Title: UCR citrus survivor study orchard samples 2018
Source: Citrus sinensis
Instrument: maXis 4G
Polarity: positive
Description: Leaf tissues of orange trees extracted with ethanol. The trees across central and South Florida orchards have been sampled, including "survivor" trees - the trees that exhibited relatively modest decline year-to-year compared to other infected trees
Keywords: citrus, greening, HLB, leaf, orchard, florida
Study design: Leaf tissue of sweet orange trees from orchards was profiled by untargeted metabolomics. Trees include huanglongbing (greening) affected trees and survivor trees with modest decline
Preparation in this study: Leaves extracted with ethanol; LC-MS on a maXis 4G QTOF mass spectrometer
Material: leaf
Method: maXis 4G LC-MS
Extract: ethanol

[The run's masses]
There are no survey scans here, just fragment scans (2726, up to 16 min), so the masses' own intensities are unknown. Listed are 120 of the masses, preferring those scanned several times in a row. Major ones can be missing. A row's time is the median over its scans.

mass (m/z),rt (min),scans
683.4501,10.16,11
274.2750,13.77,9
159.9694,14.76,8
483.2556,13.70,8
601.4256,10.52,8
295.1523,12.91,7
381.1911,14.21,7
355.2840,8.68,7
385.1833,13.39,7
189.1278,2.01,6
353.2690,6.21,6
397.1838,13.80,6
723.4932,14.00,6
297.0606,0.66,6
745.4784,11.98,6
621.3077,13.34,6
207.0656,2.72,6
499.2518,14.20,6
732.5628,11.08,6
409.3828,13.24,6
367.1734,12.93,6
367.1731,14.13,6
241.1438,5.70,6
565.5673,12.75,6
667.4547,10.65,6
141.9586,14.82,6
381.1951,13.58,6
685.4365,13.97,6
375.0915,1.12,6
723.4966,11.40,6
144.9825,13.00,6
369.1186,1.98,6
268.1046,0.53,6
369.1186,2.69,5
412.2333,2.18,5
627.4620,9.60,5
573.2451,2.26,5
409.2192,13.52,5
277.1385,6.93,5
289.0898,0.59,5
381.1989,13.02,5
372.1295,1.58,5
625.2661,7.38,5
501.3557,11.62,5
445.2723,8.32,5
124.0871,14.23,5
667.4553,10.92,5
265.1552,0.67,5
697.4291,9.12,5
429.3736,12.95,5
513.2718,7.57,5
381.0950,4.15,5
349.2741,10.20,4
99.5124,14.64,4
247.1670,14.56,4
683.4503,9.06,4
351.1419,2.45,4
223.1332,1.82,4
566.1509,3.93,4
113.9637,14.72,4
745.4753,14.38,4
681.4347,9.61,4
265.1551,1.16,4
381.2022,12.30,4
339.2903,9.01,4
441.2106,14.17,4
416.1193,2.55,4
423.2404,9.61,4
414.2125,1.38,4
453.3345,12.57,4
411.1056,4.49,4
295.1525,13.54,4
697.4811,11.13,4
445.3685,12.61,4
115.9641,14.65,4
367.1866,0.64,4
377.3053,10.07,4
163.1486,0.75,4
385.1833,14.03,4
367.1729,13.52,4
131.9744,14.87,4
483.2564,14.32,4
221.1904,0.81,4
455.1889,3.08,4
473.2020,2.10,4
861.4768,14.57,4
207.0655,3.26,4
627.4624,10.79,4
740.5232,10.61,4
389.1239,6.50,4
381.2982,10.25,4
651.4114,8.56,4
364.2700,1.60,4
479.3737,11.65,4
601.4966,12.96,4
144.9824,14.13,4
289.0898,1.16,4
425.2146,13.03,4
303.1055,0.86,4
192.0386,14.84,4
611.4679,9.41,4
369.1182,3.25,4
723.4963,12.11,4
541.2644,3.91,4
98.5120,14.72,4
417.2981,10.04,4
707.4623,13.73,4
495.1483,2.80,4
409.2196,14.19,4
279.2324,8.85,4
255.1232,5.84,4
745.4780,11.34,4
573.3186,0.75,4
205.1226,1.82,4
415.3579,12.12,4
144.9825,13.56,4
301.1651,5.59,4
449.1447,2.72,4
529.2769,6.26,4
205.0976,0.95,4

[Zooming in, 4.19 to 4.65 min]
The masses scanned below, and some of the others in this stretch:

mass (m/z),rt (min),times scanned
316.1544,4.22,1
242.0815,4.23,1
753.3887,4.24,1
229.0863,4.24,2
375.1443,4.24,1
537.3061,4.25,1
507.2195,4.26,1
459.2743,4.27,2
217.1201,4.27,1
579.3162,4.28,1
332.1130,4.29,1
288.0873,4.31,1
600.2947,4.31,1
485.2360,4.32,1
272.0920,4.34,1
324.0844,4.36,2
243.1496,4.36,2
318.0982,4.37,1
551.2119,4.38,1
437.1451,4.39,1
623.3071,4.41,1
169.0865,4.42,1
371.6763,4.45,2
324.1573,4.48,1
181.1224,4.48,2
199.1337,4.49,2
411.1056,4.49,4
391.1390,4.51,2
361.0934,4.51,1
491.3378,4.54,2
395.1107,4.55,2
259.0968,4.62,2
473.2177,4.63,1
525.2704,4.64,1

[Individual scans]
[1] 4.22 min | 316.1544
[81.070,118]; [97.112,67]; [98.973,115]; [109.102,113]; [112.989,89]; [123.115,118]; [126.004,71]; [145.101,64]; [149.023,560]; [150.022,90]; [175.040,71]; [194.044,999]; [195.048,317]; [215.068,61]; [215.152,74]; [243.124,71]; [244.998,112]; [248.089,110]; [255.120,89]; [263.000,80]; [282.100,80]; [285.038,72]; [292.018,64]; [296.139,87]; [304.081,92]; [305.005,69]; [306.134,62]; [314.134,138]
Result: Ion formula probably C18H22NO4+. Estimated probability 0.85.
Annotated peaks:
- m/z 194.044 C9H8NO4+
- m/z 175.040 C10H7O3+
- m/z 149.023 C8H5O3+
- m/z 145.101 C11H13+
- m/z 109.102 C8H13+
- m/z 81.070 C6H9+

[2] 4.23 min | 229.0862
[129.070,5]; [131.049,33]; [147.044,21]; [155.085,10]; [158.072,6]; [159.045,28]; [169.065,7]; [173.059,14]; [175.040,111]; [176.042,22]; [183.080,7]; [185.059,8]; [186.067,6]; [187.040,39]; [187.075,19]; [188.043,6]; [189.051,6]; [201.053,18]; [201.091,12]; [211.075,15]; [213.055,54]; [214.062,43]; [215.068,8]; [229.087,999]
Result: Ion C14H13O3+, likely [M+H]+ of C14H12O3; structure open. Estimated probability 0.98. Class: Coumarins and derivatives.
Annotated peaks:
- m/z 229.087 C14H13O3+ (precursor)
- m/z 214.062 C13H10O3+•
- m/z 213.055 C13H9O3+
- m/z 211.075 C14H11O2+
- m/z 201.091 C13H13O2+
- m/z 187.075 C12H11O2+
- m/z 187.040 C11H7O3+
- m/z 183.080 C13H11O+
- m/z 175.040 C10H7O3+
- m/z 173.059 C11H9O2+
- m/z 169.065 C12H9O+
- m/z 159.045 C10H7O2+
- m/z 155.085 C12H11+
- m/z 147.044 C9H7O2+
- m/z 131.049 C9H7O+
- m/z 129.070 C10H9+
Possible structures for C14H12O3 [M+H]+ (probability):
- Seselin, CC1(C)C=Cc2c(ccc3ccc(=O)oc23)O1 (0.19)
- Xanthyletin, CC1(C)C=Cc2cc3ccc(=O)oc3cc2O1 (0.11)
- none of these (0.70)

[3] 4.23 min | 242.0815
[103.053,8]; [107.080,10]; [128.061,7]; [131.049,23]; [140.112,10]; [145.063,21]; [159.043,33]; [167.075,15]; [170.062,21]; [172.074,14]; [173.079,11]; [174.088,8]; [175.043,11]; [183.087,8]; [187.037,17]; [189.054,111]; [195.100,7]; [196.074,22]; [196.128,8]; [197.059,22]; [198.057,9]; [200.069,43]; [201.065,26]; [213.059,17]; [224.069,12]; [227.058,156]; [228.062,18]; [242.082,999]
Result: The ion is C14H12NO3+. A better scan would help confirm this. Estimated probability 0.91.
Annotated peaks:
- m/z 242.082 C14H12NO3+ (precursor)
- m/z 227.058 C13H9NO3+•
- m/z 197.059 C13H9O2+
- m/z 189.054 C11H9O3+
- m/z 131.049 C9H7O+
Possible structures for C14H11NO3 [M+H]+ (probability):
- Koeniginequinone A, COc1ccc2c3c([nH]c2c1)C(=O)C=C(C)C3=O (0.06)
- 1,3-dihydroxy-N-methylacridone, Cn1c2ccccc2c(=O)c2c(O)cc(O)cc21 (0.06)
- 8-methoxy-3-methyl-9H-carbazole-1,4-dione, COc1cccc2c3c([nH]c12)C(=O)C=C(C)C3=O (0.05)
- 1,3-dihydroxy-5-methyl-10H-acridin-9-one, Cc1cccc2c(=O)c3c(O)cc(O)cc3[nH]c12 (0.03)
- none of these (0.80)

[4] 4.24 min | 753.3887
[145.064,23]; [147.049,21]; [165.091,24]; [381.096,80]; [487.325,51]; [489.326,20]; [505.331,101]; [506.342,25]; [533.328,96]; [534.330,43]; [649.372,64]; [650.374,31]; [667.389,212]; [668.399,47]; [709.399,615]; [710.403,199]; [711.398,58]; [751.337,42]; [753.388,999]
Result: Neutral losses: CO2 to 709.399, C3H2O3 to 667.389.

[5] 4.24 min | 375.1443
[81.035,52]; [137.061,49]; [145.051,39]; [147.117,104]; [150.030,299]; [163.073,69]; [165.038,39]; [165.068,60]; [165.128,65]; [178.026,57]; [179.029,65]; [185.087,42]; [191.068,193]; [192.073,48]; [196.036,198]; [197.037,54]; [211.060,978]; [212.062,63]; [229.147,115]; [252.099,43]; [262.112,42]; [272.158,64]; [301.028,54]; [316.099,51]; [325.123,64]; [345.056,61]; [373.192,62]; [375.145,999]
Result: Ion C20H23O7+, likely [M+H]+ of C20H22O7; structure open. Estimated probability 0.87.
Annotated peaks:
- m/z 375.145 C20H23O7+ (precursor)
- m/z 211.060 C10H11O5+
- m/z 165.128 C11H17O+
- m/z 150.030 C8H6O3+•
- m/z 147.117 C11H15+
Possible structures for C20H22O7 [M+H]+ (probability):
- COc1ccc(C=CC(=O)c2c(O)cc(OC)c(OC)c2OC)c(OC)c1 (0.04)
- 3',4',5,7,8-Pentamethoxyflavanone, COc1ccc(C2CC(=O)c3c(OC)cc(OC)c(OC)c3O2)cc1OC (0.04)
- COc1ccc(C=CC(=O)c2c(O)cc(OC)c(OC)c2OC)cc1OC (0.04)
- none of these (0.88)

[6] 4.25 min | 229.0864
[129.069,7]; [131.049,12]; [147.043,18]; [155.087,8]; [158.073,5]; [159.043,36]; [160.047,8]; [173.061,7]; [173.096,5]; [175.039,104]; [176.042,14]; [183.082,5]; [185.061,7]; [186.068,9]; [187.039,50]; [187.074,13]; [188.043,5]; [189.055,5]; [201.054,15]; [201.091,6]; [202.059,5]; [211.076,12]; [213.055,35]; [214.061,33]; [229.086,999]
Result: Ion C14H13O3+, likely [M+H]+ of C14H12O3; structure open. Estimated probability 0.98. Class: Coumarins and derivatives.
Annotated peaks:
- m/z 229.086 C14H13O3+ (precursor)
- m/z 213.055 C13H9O3+
- m/z 211.076 C14H11O2+
- m/z 201.091 C13H13O2+
- m/z 189.055 C11H9O3+
- m/z 187.039 C11H7O3+
- m/z 175.039 C10H7O3+
- m/z 173.096 C12H13O+
- m/z 173.061 C11H9O2+
- m/z 159.043 C10H7O2+
- m/z 147.043 C9H7O2+
- m/z 131.049 C9H7O+
- m/z 129.069 C10H9+
Possible structures for C14H12O3 [M+H]+ (probability):
- Seselin, CC1(C)C=Cc2c(ccc3ccc(=O)oc23)O1 (0.19)
- Xanthyletin, CC1(C)C=Cc2cc3ccc(=O)oc3cc2O1 (0.11)
- none of these (0.70)

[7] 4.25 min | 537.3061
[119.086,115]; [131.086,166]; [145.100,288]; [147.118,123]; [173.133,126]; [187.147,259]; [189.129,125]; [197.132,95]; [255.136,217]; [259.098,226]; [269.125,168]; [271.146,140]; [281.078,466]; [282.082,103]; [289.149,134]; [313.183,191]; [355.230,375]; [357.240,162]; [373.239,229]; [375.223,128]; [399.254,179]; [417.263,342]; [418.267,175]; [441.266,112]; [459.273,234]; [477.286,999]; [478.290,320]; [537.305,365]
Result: Ion formula probably C29H45O9+. Another ion of the same compound would help confirm this.

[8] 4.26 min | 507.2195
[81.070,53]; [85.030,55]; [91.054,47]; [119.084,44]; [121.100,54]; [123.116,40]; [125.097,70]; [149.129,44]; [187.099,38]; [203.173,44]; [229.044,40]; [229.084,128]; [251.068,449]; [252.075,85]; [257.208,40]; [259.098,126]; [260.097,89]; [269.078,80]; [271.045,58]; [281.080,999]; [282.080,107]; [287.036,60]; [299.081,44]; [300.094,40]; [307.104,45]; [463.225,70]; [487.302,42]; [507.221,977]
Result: Low-mass fragments fit 125.097 C8H13O+, 81.070 C6H9+.

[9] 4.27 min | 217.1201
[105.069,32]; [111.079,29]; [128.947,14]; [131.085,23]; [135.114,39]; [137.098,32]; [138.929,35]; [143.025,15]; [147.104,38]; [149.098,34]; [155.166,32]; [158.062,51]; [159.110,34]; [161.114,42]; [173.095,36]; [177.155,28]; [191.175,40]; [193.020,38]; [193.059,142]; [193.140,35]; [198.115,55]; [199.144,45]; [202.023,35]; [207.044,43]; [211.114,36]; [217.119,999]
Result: The ion is C12H18NaO2+. Another ion of the same compound would help confirm this.

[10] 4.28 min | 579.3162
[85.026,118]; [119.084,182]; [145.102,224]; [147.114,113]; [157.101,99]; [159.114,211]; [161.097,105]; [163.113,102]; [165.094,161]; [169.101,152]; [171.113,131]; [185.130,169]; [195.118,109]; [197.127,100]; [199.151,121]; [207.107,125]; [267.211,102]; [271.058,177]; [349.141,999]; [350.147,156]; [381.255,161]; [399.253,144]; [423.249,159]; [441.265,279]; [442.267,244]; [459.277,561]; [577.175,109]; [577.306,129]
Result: Ion formula probably C31H47O10+. A better scan would help confirm this. Much of the strong signal is not assigned to this ion.

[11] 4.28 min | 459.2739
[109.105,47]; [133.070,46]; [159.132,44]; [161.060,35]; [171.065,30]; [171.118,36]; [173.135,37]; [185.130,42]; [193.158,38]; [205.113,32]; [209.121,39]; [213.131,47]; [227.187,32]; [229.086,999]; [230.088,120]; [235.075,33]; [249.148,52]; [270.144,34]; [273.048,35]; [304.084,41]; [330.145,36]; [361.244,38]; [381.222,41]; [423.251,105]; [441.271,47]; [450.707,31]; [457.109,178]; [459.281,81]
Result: The ion is C27H39O6+. A better scan would help confirm this. Estimated probability 0.91.
Annotated peaks:
- m/z 229.086 C14H13O3+

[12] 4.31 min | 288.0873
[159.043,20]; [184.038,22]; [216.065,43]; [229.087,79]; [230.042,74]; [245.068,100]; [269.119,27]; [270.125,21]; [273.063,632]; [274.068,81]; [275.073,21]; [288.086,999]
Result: Ion C15H14NO5+, likely [M+H]+ of C15H13NO5; structure open. A better scan would help confirm this. Estimated probability 0.74.
Annotated peaks:
- m/z 288.086 C15H14NO5+ (precursor)
- m/z 273.063 C14H11NO5+•
- m/z 245.068 C13H11NO4+•
- m/z 229.087 C14H13O3+

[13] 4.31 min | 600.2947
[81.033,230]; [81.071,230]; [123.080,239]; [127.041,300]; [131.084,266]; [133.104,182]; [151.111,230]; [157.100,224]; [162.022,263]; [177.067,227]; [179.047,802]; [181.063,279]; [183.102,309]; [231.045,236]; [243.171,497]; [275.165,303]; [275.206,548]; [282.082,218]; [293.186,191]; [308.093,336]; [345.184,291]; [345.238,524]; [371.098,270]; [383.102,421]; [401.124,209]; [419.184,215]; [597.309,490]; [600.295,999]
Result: No confident match or formula.

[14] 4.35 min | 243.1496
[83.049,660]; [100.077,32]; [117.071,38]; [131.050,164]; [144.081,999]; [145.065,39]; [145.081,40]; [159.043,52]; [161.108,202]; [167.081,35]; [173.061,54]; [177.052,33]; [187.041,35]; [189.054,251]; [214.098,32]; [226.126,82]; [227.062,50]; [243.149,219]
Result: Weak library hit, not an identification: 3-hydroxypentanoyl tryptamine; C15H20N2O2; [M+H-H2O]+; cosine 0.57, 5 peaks. Formula candidates: C15H19N2O+ 0.97. Top candidate: [M+H]+ of C15H18N2O. Under C15H19N2O+: fragments: 161.108 C10H13N2+, 144.081 C10H10N+, 131.050 C9H7O+, 83.049 C5H7O+.

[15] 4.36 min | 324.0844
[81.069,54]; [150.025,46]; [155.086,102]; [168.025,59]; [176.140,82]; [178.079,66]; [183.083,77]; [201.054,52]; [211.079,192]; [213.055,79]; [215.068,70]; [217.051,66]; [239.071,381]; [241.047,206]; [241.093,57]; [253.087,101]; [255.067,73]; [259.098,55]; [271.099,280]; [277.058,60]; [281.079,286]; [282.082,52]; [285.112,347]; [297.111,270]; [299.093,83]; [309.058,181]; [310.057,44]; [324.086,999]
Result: Ion formula probably C16H15NNaO5+. A better scan would help confirm this.

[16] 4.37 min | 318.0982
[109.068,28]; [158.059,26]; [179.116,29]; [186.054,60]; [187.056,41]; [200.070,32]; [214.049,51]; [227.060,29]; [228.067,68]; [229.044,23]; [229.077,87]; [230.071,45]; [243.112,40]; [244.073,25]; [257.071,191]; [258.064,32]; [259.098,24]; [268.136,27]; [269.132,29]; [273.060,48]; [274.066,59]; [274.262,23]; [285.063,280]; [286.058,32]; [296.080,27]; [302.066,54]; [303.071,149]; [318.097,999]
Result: Ion formula probably C16H16NO6+. A better scan would help confirm this.

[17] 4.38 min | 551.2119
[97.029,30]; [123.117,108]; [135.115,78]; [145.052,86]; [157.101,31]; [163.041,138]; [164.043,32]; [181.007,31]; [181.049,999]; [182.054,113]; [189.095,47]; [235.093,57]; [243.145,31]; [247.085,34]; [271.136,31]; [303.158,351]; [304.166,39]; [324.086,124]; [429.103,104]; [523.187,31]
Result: Ion C27H35O12+, likely [M+H]+ of C27H34O12; structure open. Estimated probability 0.80. Class: Organooxygen compounds. A better scan would help confirm this.
Annotated peaks:
- m/z 429.103 C18H21O12+
- m/z 303.158 C18H23O4+
- m/z 181.049 C9H9O4+
- m/z 123.117 C9H15+

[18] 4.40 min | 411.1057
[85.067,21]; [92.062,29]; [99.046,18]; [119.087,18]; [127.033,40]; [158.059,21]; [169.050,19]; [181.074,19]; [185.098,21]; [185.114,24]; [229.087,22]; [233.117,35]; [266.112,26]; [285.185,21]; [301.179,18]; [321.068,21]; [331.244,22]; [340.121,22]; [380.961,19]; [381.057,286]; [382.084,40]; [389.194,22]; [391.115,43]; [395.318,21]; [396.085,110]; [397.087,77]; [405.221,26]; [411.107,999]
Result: The ion is C20H20NaO8+. Estimated probability 0.98.
Annotated peaks:
- m/z 411.107 C20H20NaO8+ (precursor)
- m/z 381.057 C18H14NaO8+
- m/z 233.117 C14H17O3+
- m/z 229.087 C14H13O3+
- m/z 169.050 C8H9O4+
- m/z 92.062 C7H8+•
Possible structures for C20H20O8 [M+Na]+ (probability):
- Artemetin, COc1ccc(-c2oc3cc(OC)c(OC)c(O)c3c(=O)c2OC)cc1OC (0.07)
- Myricetin 3,7,3',4',5'-O-Methylether, COc1cc(O)c2c(=O)c(OC)c(-c3cc(OC)c(OC)c(OC)c3)oc2c1 (0.05)
- none of these (0.88)

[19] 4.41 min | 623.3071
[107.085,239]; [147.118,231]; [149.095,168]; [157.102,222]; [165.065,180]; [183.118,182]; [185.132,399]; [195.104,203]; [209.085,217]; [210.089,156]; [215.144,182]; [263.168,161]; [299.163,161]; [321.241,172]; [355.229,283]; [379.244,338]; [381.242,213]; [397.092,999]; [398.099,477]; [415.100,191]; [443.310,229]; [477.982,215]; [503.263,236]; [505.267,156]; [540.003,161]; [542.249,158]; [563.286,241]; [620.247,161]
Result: Neutral losses: C2H4O2 to 563.286. Low-mass fragments fit 157.102 C12H13+, 147.118 C11H15+.

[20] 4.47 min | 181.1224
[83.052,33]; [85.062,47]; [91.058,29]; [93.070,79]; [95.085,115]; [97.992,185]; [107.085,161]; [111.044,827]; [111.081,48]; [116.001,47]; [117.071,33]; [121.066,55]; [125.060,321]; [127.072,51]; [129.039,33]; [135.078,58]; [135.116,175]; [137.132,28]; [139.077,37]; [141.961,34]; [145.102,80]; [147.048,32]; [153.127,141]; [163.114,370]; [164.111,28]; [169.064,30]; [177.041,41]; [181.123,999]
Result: The ion is C11H17O2+. Estimated probability 1.00.
Annotated peaks:
- m/z 181.123 C11H17O2+ (precursor)
- m/z 153.127 C10H17O+
- m/z 135.116 C10H15+
- m/z 125.060 C7H9O2+
- m/z 111.081 C7H11O+
- m/z 111.044 C6H7O2+
- m/z 107.085 C8H11+
- m/z 95.085 C7H11+
- m/z 93.070 C7H9+

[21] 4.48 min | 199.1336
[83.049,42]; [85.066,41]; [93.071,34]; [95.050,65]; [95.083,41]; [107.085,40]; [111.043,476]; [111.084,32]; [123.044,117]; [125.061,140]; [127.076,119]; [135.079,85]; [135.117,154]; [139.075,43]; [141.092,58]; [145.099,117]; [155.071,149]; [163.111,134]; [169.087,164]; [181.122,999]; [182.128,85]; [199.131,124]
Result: Ion C11H19O3+, likely [M+H]+ of C11H18O3; structure open. Estimated probability 0.98.
Annotated peaks:
- m/z 181.122 C11H17O2+
- m/z 169.087 C9H13O3+
- m/z 155.071 C8H11O3+
- m/z 141.092 C8H13O2+
- m/z 139.075 C8H11O2+
- m/z 135.117 C10H15+
- m/z 127.076 C7H11O2+
- m/z 125.061 C7H9O2+
- m/z 111.043 C6H7O2+
- m/z 107.085 C8H11+
- m/z 95.050 C6H7O+
- m/z 85.066 C5H9O+
- m/z 83.049 C5H7O+

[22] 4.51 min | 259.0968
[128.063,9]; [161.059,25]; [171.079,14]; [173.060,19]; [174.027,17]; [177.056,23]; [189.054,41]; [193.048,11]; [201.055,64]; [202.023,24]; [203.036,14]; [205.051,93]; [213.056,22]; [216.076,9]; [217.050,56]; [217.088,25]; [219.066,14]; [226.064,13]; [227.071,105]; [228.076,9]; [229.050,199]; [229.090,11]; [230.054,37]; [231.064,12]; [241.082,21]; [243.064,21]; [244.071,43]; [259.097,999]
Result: Ion C15H15O4+, likely [M+H]+ of C15H14O4; structure open. Estimated probability 0.90. Class: Coumarins and derivatives.
Annotated peaks:
- m/z 259.097 C15H15O4+ (precursor)
- m/z 229.050 C13H9O4+
- m/z 227.071 C14H11O3+
- m/z 217.050 C12H9O4+
- m/z 213.056 C13H9O3+
- m/z 205.051 C11H9O4+
- m/z 201.055 C12H9O3+
- m/z 189.054 C11H9O3+
- m/z 173.060 C11H9O2+
- m/z 161.059 C10H9O2+
Possible structures for C15H14O4 [M+H]+ (probability):
- Xanthoxyletin, COc1c2c(cc3oc(=O)ccc13)OC(C)(C)C=C2 (0.24)
- 5-Methoxyseselin, COc1cc2c(c3oc(=O)ccc13)C=CC(C)(C)O2 (0.07)
- none of these (0.69)

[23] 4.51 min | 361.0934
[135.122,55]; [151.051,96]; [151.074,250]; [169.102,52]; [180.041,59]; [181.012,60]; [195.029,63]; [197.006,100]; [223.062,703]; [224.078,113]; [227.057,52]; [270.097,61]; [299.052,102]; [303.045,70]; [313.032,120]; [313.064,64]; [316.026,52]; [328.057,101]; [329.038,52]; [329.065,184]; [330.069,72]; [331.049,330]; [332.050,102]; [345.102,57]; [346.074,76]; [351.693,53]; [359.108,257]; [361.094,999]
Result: The ion is C18H17O8+. A better scan would help confirm this.

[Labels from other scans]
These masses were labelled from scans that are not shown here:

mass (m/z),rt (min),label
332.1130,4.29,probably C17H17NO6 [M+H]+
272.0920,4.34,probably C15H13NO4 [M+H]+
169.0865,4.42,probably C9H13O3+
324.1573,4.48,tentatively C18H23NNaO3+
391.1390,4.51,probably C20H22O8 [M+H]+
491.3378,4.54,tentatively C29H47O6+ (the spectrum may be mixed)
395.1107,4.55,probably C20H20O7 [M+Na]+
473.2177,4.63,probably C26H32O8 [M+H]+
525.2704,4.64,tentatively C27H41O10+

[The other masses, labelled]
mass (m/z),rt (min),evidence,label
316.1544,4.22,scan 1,tentatively C18H22NO4+
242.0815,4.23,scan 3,probably C14H12NO3+
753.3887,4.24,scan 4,not assigned
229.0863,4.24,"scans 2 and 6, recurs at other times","probably C14H12O3 [M+H]+ (perhaps background, or a peak's tail)"
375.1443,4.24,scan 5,probably C20H22O7 [M+H]+
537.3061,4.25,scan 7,tentatively C29H45O9+
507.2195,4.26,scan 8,not assigned
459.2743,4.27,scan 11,probably C27H39O6+
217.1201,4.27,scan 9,probably C12H18NaO2+
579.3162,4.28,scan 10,tentatively C31H47O10+ (the spectrum may be mixed)
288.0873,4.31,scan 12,probably C15H13NO5 [M+H]+
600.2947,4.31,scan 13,not assigned
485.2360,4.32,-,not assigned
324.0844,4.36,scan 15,tentatively C16H15NNaO5+
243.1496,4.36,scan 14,not assigned
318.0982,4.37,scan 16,tentatively C16H16NO6+
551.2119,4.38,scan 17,probably C27H34O12 [M+H]+
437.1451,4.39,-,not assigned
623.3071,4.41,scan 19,not assigned
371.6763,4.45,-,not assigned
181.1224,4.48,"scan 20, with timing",probably [M+H-H2O]+ of the molecule that gives 199.1337 (C11H18O3)
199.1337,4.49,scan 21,probably C11H18O3 [M+H]+
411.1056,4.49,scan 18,C20H20NaO8+
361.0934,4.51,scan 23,probably C18H17O8+
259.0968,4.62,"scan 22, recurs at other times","probably C15H14O4 [M+H]+ (perhaps background, or a peak's tail)"

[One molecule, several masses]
- At 4.49 min, 2 masses probably come from one molecule, C11H18O3: 199.1337 [M+H]+ and 181.1224 [M+H-H2O]+.